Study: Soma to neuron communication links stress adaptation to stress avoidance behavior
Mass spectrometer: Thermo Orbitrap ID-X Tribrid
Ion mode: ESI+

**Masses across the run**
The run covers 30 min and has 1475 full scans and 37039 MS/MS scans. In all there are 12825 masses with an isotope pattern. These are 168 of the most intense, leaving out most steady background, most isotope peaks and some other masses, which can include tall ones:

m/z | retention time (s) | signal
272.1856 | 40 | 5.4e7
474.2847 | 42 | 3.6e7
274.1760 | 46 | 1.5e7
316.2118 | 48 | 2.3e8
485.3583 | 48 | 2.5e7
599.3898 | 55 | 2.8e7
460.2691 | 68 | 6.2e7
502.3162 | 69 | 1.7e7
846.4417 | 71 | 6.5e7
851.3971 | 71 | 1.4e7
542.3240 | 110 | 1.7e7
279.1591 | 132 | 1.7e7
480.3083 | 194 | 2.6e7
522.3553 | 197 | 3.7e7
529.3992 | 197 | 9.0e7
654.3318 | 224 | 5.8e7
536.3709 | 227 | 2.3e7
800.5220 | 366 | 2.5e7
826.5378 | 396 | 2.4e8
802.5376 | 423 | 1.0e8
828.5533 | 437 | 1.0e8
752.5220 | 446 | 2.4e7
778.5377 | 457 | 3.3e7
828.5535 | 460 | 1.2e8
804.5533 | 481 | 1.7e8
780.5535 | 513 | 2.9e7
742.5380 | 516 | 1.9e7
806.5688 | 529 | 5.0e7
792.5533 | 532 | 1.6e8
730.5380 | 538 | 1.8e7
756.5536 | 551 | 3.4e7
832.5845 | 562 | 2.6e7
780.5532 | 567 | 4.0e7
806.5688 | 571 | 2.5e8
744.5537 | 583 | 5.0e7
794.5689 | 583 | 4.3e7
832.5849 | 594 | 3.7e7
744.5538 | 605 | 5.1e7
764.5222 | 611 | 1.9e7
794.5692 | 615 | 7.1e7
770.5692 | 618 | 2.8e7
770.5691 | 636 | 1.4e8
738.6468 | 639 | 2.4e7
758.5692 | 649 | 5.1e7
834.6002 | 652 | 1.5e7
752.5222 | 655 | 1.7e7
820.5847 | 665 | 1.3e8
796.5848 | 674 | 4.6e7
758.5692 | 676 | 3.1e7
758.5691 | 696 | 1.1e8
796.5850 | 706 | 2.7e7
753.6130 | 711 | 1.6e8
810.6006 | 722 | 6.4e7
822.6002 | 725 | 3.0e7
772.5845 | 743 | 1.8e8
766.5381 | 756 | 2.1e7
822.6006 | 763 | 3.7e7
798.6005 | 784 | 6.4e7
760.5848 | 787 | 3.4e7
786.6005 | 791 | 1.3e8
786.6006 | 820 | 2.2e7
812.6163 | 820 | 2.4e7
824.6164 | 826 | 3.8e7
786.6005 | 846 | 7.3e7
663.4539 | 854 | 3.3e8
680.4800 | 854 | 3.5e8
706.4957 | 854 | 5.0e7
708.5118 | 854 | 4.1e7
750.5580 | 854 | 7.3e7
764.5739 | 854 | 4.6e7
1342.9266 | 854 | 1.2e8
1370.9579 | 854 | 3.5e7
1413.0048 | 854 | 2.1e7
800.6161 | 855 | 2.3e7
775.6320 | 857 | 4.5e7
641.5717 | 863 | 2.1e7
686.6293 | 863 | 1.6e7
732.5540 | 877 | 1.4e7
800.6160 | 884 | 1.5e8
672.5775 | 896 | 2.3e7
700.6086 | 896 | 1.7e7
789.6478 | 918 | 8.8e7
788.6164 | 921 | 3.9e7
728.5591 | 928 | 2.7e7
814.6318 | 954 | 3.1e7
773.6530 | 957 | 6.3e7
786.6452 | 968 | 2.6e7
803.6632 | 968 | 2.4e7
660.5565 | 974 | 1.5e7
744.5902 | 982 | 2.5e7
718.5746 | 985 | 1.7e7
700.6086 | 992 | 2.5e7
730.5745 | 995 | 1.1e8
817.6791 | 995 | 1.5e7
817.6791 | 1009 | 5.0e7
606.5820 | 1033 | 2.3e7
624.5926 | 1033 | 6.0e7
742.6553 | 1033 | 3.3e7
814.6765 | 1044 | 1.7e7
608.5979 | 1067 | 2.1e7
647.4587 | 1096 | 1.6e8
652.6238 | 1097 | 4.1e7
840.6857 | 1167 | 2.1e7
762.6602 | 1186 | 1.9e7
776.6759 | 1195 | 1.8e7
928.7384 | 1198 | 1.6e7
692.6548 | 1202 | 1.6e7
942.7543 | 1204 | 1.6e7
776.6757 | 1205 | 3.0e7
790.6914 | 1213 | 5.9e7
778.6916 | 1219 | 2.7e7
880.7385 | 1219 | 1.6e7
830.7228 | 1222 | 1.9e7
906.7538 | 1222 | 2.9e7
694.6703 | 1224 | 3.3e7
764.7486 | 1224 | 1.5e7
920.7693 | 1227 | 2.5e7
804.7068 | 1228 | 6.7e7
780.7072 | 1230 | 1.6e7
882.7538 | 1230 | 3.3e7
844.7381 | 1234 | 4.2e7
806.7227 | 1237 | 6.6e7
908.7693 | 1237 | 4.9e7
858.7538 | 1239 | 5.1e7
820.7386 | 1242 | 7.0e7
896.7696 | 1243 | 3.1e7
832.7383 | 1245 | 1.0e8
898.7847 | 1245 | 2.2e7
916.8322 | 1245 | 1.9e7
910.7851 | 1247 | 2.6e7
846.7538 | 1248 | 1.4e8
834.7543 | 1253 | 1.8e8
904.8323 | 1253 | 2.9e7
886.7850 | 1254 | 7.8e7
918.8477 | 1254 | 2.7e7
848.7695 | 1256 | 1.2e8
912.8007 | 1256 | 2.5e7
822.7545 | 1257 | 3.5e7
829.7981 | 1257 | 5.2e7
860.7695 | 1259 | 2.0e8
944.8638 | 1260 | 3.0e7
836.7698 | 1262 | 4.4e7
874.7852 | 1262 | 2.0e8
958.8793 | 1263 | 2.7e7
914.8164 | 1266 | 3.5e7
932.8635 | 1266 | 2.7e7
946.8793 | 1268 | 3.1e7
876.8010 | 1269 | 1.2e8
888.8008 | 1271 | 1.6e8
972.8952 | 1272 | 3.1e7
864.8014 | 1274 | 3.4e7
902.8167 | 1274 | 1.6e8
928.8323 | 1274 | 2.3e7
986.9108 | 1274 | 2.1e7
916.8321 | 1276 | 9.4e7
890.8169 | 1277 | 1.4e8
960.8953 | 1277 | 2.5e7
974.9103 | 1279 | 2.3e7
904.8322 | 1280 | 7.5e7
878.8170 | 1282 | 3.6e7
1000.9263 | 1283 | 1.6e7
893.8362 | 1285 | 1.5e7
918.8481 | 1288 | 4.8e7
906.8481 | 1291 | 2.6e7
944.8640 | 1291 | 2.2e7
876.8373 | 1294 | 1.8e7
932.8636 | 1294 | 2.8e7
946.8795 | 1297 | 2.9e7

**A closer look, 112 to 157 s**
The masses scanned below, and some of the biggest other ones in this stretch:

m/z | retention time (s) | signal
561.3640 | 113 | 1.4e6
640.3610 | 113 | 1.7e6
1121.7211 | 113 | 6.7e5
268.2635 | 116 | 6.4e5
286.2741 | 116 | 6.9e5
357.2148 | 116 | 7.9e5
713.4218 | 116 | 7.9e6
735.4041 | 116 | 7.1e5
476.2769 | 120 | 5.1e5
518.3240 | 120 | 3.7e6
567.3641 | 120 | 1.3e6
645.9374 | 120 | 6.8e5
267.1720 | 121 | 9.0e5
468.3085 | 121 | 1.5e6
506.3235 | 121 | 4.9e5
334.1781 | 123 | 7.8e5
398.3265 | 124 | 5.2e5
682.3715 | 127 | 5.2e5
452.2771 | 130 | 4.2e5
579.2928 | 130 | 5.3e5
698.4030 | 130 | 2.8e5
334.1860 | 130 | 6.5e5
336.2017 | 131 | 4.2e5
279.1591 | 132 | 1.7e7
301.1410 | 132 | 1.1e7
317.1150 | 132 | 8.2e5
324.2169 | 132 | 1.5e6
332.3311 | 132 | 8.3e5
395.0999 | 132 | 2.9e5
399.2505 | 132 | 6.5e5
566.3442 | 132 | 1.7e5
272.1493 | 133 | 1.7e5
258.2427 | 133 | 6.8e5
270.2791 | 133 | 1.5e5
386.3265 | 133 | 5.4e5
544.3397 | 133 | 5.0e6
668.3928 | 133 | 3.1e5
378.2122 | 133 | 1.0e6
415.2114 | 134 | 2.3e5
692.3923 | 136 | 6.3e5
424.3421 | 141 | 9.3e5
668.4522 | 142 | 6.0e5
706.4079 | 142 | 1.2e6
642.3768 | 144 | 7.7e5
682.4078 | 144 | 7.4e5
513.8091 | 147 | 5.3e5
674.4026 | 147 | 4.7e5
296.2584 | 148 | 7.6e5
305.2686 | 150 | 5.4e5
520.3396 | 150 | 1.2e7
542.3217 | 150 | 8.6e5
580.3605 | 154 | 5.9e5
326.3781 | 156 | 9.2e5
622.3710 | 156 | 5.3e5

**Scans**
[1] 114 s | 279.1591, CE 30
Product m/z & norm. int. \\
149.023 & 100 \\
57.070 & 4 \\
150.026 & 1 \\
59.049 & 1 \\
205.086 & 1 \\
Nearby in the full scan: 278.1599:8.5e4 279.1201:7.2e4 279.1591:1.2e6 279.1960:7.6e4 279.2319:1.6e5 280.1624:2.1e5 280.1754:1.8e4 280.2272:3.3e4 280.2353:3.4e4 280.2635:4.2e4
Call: [M+H]+ of C16H22O4; a weak lead is Dibutyl phthalate, CCCCOC(=O)c1ccccc1C(=O)OCCCC or something close to it. (p = 0.54). Likely class: Benzene and substituted derivatives.
Peak assignments:
- 149.023 C8H5O3+
Structure candidates for C16H22O4 [M+H]+, most likely first:
- Dibutyl phthalate, CCCCOC(=O)c1ccccc1C(=O)OCCCC, p=0.32
- Butyl isobutyl phthalate, CCCCOC(=O)c1ccccc1C(=O)OCC(C)C, p=0.07
- Octyl hydrogen phthalate, CCCCCCCCOC(=O)c1ccccc1C(=O)O, p=0.05
- Diisobutyl phthalate, CC(C)COC(=O)c1ccccc1C(=O)OCC(C)C, p=0.03
- not listed, p=0.53

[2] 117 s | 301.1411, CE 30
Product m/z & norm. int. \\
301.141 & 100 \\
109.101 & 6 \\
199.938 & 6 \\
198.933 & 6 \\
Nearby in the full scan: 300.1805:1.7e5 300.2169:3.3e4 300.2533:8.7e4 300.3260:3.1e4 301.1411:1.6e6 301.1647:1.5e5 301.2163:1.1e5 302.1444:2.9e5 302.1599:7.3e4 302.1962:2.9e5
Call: Elutes with scan 1, and together they fit one molecule, C16H22O4, as [M+H]+ there and [M+Na]+ here. The ion is then C16H22NaO4+.

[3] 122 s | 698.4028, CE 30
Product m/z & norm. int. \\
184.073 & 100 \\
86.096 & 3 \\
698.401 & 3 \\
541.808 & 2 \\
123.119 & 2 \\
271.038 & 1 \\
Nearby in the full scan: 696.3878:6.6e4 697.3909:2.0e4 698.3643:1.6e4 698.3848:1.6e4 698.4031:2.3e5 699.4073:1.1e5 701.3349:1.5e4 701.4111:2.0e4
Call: Tentatively the lipid PS 30:5 (C36H60NO10P, [M+H]+). (p = 0.62).
Peak assignments:
- 184.073 C5H15NO4P+
- 698.401 precursor

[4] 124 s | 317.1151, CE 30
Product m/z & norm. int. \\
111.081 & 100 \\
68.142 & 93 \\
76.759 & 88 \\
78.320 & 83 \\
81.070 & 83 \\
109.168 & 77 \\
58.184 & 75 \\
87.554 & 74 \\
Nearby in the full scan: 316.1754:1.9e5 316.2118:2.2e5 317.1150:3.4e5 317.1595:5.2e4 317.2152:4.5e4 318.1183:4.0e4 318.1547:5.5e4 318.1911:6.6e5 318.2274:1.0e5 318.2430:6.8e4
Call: Appears at about the same time as scan 1, and together they fit one molecule, C16H22O4, as [M+H]+ there and [M+K]+ here. That would make the ion C16H22KO4+.

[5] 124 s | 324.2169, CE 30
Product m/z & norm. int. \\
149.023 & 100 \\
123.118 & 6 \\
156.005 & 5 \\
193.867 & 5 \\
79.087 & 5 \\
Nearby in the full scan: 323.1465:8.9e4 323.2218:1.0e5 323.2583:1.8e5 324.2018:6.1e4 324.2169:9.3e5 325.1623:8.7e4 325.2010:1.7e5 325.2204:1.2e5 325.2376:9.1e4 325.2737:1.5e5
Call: Best ion formula, uncertain: C18H30NO4+. (p = 0.89). Likely class: Benzene and substituted derivatives.
Peak assignments:
- 149.023 C8H5O3+

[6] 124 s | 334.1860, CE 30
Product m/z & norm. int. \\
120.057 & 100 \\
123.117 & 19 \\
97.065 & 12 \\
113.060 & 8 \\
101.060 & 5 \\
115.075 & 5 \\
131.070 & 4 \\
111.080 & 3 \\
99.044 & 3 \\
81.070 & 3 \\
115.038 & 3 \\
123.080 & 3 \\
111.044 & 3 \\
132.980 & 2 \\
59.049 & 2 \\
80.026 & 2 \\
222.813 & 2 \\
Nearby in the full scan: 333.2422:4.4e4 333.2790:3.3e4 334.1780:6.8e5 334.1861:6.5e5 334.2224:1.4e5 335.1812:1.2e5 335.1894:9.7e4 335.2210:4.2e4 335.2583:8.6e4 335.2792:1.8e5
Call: Best ion formula, uncertain: C15H28NO7+. This scan alone may not settle the call. (p = 0.88) The spectrum may be mixed.
Peak assignments:
- 97.065 C6H9O+
- 101.060 C5H9O2+
- 113.060 C6H9O2+
- 115.075 C6H11O2+
- 120.057 C8H8O+•
- 123.117 C9H15+
- 131.070 C6H11O3+

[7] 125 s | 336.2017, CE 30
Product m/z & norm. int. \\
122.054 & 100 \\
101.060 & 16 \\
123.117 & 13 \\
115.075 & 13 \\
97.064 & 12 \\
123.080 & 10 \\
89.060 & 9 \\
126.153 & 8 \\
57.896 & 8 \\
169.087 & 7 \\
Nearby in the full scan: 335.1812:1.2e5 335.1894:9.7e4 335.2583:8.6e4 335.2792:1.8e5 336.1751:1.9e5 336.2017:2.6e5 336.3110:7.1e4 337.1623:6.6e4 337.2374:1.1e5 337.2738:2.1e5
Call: The ion is C15H30NO7+. This scan alone may not settle the call. Much of the strong signal is not assigned to this ion. The spectrum may be mixed.

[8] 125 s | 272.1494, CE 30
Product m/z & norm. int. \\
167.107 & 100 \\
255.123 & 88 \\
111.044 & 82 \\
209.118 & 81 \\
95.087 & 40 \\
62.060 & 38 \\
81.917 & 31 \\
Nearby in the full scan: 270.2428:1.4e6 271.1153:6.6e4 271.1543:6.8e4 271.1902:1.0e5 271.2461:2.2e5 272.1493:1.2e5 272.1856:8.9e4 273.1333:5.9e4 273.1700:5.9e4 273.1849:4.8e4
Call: Best ion formula, uncertain: C13H22NO5+. (p = 0.83) The spectrum may be mixed.
Peak assignments:
- 111.044 C6H7O2+
- 167.107 C10H15O2+
- 255.123 C13H19O5+ (loss of NH3)

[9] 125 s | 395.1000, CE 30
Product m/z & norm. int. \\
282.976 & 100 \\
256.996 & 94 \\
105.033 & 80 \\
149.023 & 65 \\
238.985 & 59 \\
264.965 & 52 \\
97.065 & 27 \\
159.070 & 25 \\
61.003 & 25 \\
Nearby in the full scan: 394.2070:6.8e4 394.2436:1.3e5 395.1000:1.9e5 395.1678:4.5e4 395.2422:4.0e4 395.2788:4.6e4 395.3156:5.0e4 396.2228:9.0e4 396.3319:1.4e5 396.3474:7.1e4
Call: Low-mass fragments fit 97.065 C6H9O+. Formula candidates: C18H20ClN2O6+, score 0.46. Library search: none. The spectrum may be mixed.

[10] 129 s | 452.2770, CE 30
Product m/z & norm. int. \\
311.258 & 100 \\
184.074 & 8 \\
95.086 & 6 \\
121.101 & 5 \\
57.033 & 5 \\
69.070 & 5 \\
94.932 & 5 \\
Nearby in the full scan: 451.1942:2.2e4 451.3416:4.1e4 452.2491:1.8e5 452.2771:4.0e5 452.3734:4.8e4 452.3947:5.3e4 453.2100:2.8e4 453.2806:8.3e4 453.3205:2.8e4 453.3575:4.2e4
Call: The ion is C21H43NO7P+. (p = 1.00). Likely class: Glycerophospholipids.
Peak assignments:
- 57.033 C3H5O+
- 69.070 C5H9+
- 95.086 C7H11+
- 121.101 C9H13+
- 311.258 C19H35O3+

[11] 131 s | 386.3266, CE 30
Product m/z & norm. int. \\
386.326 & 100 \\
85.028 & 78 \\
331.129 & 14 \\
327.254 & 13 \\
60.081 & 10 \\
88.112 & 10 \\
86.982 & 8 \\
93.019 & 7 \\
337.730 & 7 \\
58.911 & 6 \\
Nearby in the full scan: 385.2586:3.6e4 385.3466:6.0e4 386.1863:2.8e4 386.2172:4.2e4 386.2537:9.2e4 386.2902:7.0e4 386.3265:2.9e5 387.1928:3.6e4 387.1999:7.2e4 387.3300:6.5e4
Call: The ion is C22H44NO4+. (p = 0.99). Likely class: Fatty Acyls.
Peak assignments:
- 60.081 C3H10N+
- 85.028 C4H5O2+
- 88.112 C5H14N+
- 93.019 C2H5O4+
- 386.326 precursor

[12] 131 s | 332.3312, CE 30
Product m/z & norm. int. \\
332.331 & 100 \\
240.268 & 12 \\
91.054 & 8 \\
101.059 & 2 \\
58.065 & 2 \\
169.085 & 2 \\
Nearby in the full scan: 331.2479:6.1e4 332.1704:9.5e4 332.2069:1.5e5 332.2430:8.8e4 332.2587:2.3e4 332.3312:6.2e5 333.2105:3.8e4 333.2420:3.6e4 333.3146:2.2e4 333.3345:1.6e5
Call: The ion is C23H42N+. (p = 1.00).
Peak assignments:
- 58.065 C3H8N+
- 91.054 C7H7+
- 240.268 C16H34N+ (loss of C7H8)
- 332.331 precursor

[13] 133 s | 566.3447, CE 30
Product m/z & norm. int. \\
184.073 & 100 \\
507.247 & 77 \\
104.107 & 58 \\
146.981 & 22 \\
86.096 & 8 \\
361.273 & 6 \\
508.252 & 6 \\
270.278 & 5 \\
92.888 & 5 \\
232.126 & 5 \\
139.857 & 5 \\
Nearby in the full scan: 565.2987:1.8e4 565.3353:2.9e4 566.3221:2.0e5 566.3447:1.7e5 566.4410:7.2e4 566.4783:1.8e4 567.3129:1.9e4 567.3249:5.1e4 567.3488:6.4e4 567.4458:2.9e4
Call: Low-mass fragments fit 104.107 C5H14NO+, 86.096 C5H12N+. Commonly read as 104.107 (choline), though other structures fit. No formula scored well. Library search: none. The spectrum may be mixed.

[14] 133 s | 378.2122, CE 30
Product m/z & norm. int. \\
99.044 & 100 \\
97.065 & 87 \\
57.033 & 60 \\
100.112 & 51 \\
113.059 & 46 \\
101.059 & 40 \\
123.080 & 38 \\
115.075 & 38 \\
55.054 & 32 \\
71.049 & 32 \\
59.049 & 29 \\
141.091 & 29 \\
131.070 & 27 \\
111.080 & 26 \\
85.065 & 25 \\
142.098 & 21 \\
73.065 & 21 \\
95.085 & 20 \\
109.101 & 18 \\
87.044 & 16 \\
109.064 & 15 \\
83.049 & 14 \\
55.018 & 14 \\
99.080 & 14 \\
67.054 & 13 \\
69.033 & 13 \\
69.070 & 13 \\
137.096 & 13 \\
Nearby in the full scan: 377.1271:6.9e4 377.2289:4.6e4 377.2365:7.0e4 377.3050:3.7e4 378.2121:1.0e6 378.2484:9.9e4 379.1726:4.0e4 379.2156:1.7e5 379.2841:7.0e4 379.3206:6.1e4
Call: The ion is C17H32NO8+. (p = 0.91).
Peak assignments:
- 55.018 C3H3O+
- 55.054 C4H7+
- 57.033 C3H5O+
- 59.049 C3H7O+
- 67.054 C5H7+
- 69.033 C4H5O+
- 69.070 C5H9+
- 71.049 C4H7O+
- 73.065 C4H9O+
- 83.049 C5H7O+
- 85.065 C5H9O+
- 87.044 C4H7O2+
- 95.085 C7H11+
- 97.065 C6H9O+
- 99.044 C5H7O2+
- 99.080 C6H11O+
- 101.059 C5H9O2+
- 109.064 C7H9O+
- 109.101 C8H13+
- 111.080 C7H11O+
- 113.059 C6H9O2+
- 115.075 C6H11O2+
- 123.080 C8H11O+
- 131.070 C6H11O3+
- 137.096 C9H13O+
- 141.091 C8H13O2+

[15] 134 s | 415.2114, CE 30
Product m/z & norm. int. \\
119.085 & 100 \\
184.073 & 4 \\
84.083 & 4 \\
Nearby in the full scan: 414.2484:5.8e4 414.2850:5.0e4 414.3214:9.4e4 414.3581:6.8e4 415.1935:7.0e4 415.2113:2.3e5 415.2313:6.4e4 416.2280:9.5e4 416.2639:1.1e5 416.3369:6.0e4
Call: Best ion formula, uncertain: C24H31O6+. (p = 0.89).
Peak assignments:
- 119.085 C9H11+
Structure candidates, most likely first:
- Schizandrin, COc1cc2c(c(OC)c1OC)-c1c(cc(OC)c(OC)c1OC)CC(C)(O)C(C)C2 as [M+H-H2O]+, p=0.26
- Dimethyldibenzylidene sorbitol, Cc1ccc(C2OC3COC(c4ccc(C)c(C)c4)OC3C(C(O)CO)O2)cc1C as [M+H]+, p=0.05
- not listed, p=0.69

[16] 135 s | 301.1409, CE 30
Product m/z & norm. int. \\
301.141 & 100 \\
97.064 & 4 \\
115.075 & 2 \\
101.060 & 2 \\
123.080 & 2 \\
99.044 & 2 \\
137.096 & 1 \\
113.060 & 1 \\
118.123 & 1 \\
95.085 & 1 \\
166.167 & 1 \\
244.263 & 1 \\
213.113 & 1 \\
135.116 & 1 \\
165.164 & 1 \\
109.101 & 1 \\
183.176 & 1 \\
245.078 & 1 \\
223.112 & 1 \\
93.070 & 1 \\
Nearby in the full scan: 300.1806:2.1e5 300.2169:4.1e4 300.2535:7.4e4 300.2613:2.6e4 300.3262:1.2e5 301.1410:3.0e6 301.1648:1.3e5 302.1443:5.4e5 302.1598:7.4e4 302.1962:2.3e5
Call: This mass peaks at the same time as that of scan 1, and the two masses fit one molecule, C16H22O4, as [M+H]+ there and [M+Na]+ here. The ion is then C16H22NaO4+.
Peak assignments:
- 93.070 C7H9+
- 95.085 C7H11+
- 97.064 C6H9O+
- 99.044 C5H7O2+
- 101.060 C5H9O2+
- 109.101 C8H13+
- 113.060 C6H9O2+
- 115.075 C6H11O2+
- 123.080 C8H11O+
- 135.116 C10H15+
- 137.096 C9H13O+
- 165.164 C12H21+
- 223.112 C16H15O+
- 245.078 C12H14NaO4+ (loss of C4H8)
- 301.141 precursor

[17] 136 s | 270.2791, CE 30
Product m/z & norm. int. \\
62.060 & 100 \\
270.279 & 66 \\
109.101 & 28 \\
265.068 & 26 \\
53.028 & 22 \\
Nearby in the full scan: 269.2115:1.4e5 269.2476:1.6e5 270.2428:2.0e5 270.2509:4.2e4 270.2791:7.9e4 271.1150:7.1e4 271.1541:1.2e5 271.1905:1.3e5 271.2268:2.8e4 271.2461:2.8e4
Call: Best ion formula, uncertain: C17H36NO+. This scan alone may not settle the call. (p = 0.77) The spectrum may be mixed.
Peak assignments:
- 62.060 C2H8NO+
- 109.101 C8H13+
- 270.279 precursor

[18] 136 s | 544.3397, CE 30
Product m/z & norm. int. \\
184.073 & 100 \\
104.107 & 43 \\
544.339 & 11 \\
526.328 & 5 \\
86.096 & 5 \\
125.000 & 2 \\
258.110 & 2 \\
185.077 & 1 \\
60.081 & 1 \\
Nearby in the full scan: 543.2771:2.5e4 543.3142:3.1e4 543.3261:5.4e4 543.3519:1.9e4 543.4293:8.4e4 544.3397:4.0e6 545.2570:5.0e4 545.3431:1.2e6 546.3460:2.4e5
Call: LPC 20:4, C28H50NO7P, [M+H]+; lysophosphatidylcholine by its class-specific fragments.
Peak assignments:
- 86.096 C5H12N+
- 104.107 C5H14NO+
- 184.073 C5H15NO4P+
- 526.328 C28H49NO6P+ (loss of H2O)
- 544.339 precursor

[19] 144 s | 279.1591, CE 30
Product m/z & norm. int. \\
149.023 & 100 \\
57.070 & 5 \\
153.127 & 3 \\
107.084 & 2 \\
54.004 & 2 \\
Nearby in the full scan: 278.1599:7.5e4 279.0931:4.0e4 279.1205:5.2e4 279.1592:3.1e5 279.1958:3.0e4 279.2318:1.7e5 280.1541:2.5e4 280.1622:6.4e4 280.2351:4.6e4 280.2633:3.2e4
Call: Likely formula C16H22O4 ([M+H]+, ion C16H23O4+). (p = 0.81) Likely class: Benzene and substituted derivatives. The spectrum may be mixed.
Peak assignments:
- 57.070 C4H9+
- 149.023 C8H5O3+

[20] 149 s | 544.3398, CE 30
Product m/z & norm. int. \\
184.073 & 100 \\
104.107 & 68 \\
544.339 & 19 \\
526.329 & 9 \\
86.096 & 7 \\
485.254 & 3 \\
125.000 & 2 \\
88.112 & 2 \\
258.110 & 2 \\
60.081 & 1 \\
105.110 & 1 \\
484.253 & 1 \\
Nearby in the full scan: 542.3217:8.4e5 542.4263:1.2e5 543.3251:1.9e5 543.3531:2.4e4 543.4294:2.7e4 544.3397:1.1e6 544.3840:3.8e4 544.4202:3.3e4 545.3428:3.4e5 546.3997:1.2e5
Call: Fragments are those of a lysophosphatidylcholine. Mass fits LPC 20:4, C28H50NO7P, as [M+H]+.
Peak assignments:
- 86.096 C5H12N+
- 104.107 C5H14NO+
- 184.073 C5H15NO4P+
- 526.329 C28H49NO6P+ (loss of H2O)
- 544.339 precursor

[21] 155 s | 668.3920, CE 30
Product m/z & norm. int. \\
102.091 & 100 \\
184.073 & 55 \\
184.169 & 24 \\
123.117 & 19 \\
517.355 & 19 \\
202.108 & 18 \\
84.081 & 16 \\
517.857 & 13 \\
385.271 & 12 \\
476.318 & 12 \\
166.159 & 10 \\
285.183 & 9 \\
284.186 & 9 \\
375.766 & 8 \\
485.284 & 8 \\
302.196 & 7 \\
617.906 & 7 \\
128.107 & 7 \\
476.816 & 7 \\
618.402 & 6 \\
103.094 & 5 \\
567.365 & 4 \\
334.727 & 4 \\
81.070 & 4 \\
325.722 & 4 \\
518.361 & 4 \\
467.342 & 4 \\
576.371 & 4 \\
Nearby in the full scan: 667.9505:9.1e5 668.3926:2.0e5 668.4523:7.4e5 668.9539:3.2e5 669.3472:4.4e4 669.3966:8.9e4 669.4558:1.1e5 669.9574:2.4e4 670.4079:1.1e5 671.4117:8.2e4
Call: Low-mass fragments fit 166.159 C11H20N+, 123.117 C9H15+, 102.091 C5H12NO+, 84.081 C5H10N+. Commonly read as 84.081 (lysine or pipecolate immonium), though other structures fit. No formula scored well. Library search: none. The spectrum may be mixed.

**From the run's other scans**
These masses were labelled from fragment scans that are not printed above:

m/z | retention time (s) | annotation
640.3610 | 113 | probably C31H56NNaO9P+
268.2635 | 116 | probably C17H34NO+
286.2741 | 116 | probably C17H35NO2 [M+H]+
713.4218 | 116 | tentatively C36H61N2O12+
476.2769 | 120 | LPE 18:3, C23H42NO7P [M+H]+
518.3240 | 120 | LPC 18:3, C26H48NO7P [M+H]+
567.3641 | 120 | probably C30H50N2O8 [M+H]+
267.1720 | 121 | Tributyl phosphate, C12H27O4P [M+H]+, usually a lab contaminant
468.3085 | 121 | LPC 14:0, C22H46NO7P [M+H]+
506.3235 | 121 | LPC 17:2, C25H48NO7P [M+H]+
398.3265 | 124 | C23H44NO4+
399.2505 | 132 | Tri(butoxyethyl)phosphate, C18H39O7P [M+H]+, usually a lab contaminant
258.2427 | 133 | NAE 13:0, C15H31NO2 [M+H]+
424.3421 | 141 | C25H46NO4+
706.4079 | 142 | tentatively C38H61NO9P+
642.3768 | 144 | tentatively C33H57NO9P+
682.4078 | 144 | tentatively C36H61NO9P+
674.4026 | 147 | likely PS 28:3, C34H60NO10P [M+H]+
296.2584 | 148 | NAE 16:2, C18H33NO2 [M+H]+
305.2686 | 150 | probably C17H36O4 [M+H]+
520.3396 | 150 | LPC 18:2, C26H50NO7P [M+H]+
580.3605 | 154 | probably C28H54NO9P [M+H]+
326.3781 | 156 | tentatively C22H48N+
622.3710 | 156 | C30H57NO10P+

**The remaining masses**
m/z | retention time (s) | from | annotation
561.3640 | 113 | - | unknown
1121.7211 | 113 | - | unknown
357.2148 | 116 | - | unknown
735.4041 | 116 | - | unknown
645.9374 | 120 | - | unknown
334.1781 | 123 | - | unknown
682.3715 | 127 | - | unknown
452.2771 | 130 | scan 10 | C21H43NO7P+
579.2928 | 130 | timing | probably [2M+Na]+ of the molecule that gives 279.1591 (tentatively Dibutyl phthalate or an isomer), usually a lab contaminant
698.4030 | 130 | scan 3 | tentatively PS 30:5, C36H60NO10P [M+H]+
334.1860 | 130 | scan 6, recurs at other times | tentatively C15H28NO7+ (the spectrum may be mixed) (perhaps background, or a peak's tail)
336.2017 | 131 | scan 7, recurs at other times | probably C15H30NO7+ (the spectrum may be mixed) (perhaps background, or a peak's tail)
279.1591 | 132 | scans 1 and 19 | tentatively Dibutyl phthalate or an isomer, C16H22O4 [M+H]+, usually a lab contaminant
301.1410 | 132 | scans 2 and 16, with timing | probably [M+Na]+ of the molecule that gives 279.1591 (tentatively Dibutyl phthalate or an isomer), usually a lab contaminant
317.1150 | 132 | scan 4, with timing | probably [M+K]+ of the molecule that gives 279.1591 (tentatively Dibutyl phthalate or an isomer), usually a lab contaminant
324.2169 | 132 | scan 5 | tentatively C18H30NO4+
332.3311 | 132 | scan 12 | C23H42N+
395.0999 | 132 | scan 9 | unknown
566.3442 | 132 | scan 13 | unknown
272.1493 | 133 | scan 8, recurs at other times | tentatively C13H22NO5+ (the spectrum may be mixed) (perhaps background, or a peak's tail)
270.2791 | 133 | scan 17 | tentatively C17H36NO+ (the spectrum may be mixed)
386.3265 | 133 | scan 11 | C22H44NO4+
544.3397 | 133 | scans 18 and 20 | LPC 20:4, C28H50NO7P [M+H]+
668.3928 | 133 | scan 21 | unknown
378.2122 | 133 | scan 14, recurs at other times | C17H32NO8+ (perhaps background, or a peak's tail)
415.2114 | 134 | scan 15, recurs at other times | tentatively C24H31O6+ (perhaps background, or a peak's tail)
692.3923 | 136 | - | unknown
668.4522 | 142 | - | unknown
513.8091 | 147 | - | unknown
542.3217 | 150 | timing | probably [M+Na]+ of the molecule that gives 520.3396 (LPC 18:2)

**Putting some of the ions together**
- At 132 s, 4 masses probably come from one molecule, tentatively Dibutyl phthalate or an isomer (C16H22O4), usually a lab contaminant: 279.1591 [M+H]+, 301.1410 [M+Na]+, 317.1150 [M+K]+ and 579.2928 [2M+Na]+.
- At 150 s, 2 masses probably come from one molecule, LPC 18:2 (C26H50NO7P): 520.3396 [M+H]+ and 542.3217 [M+Na]+.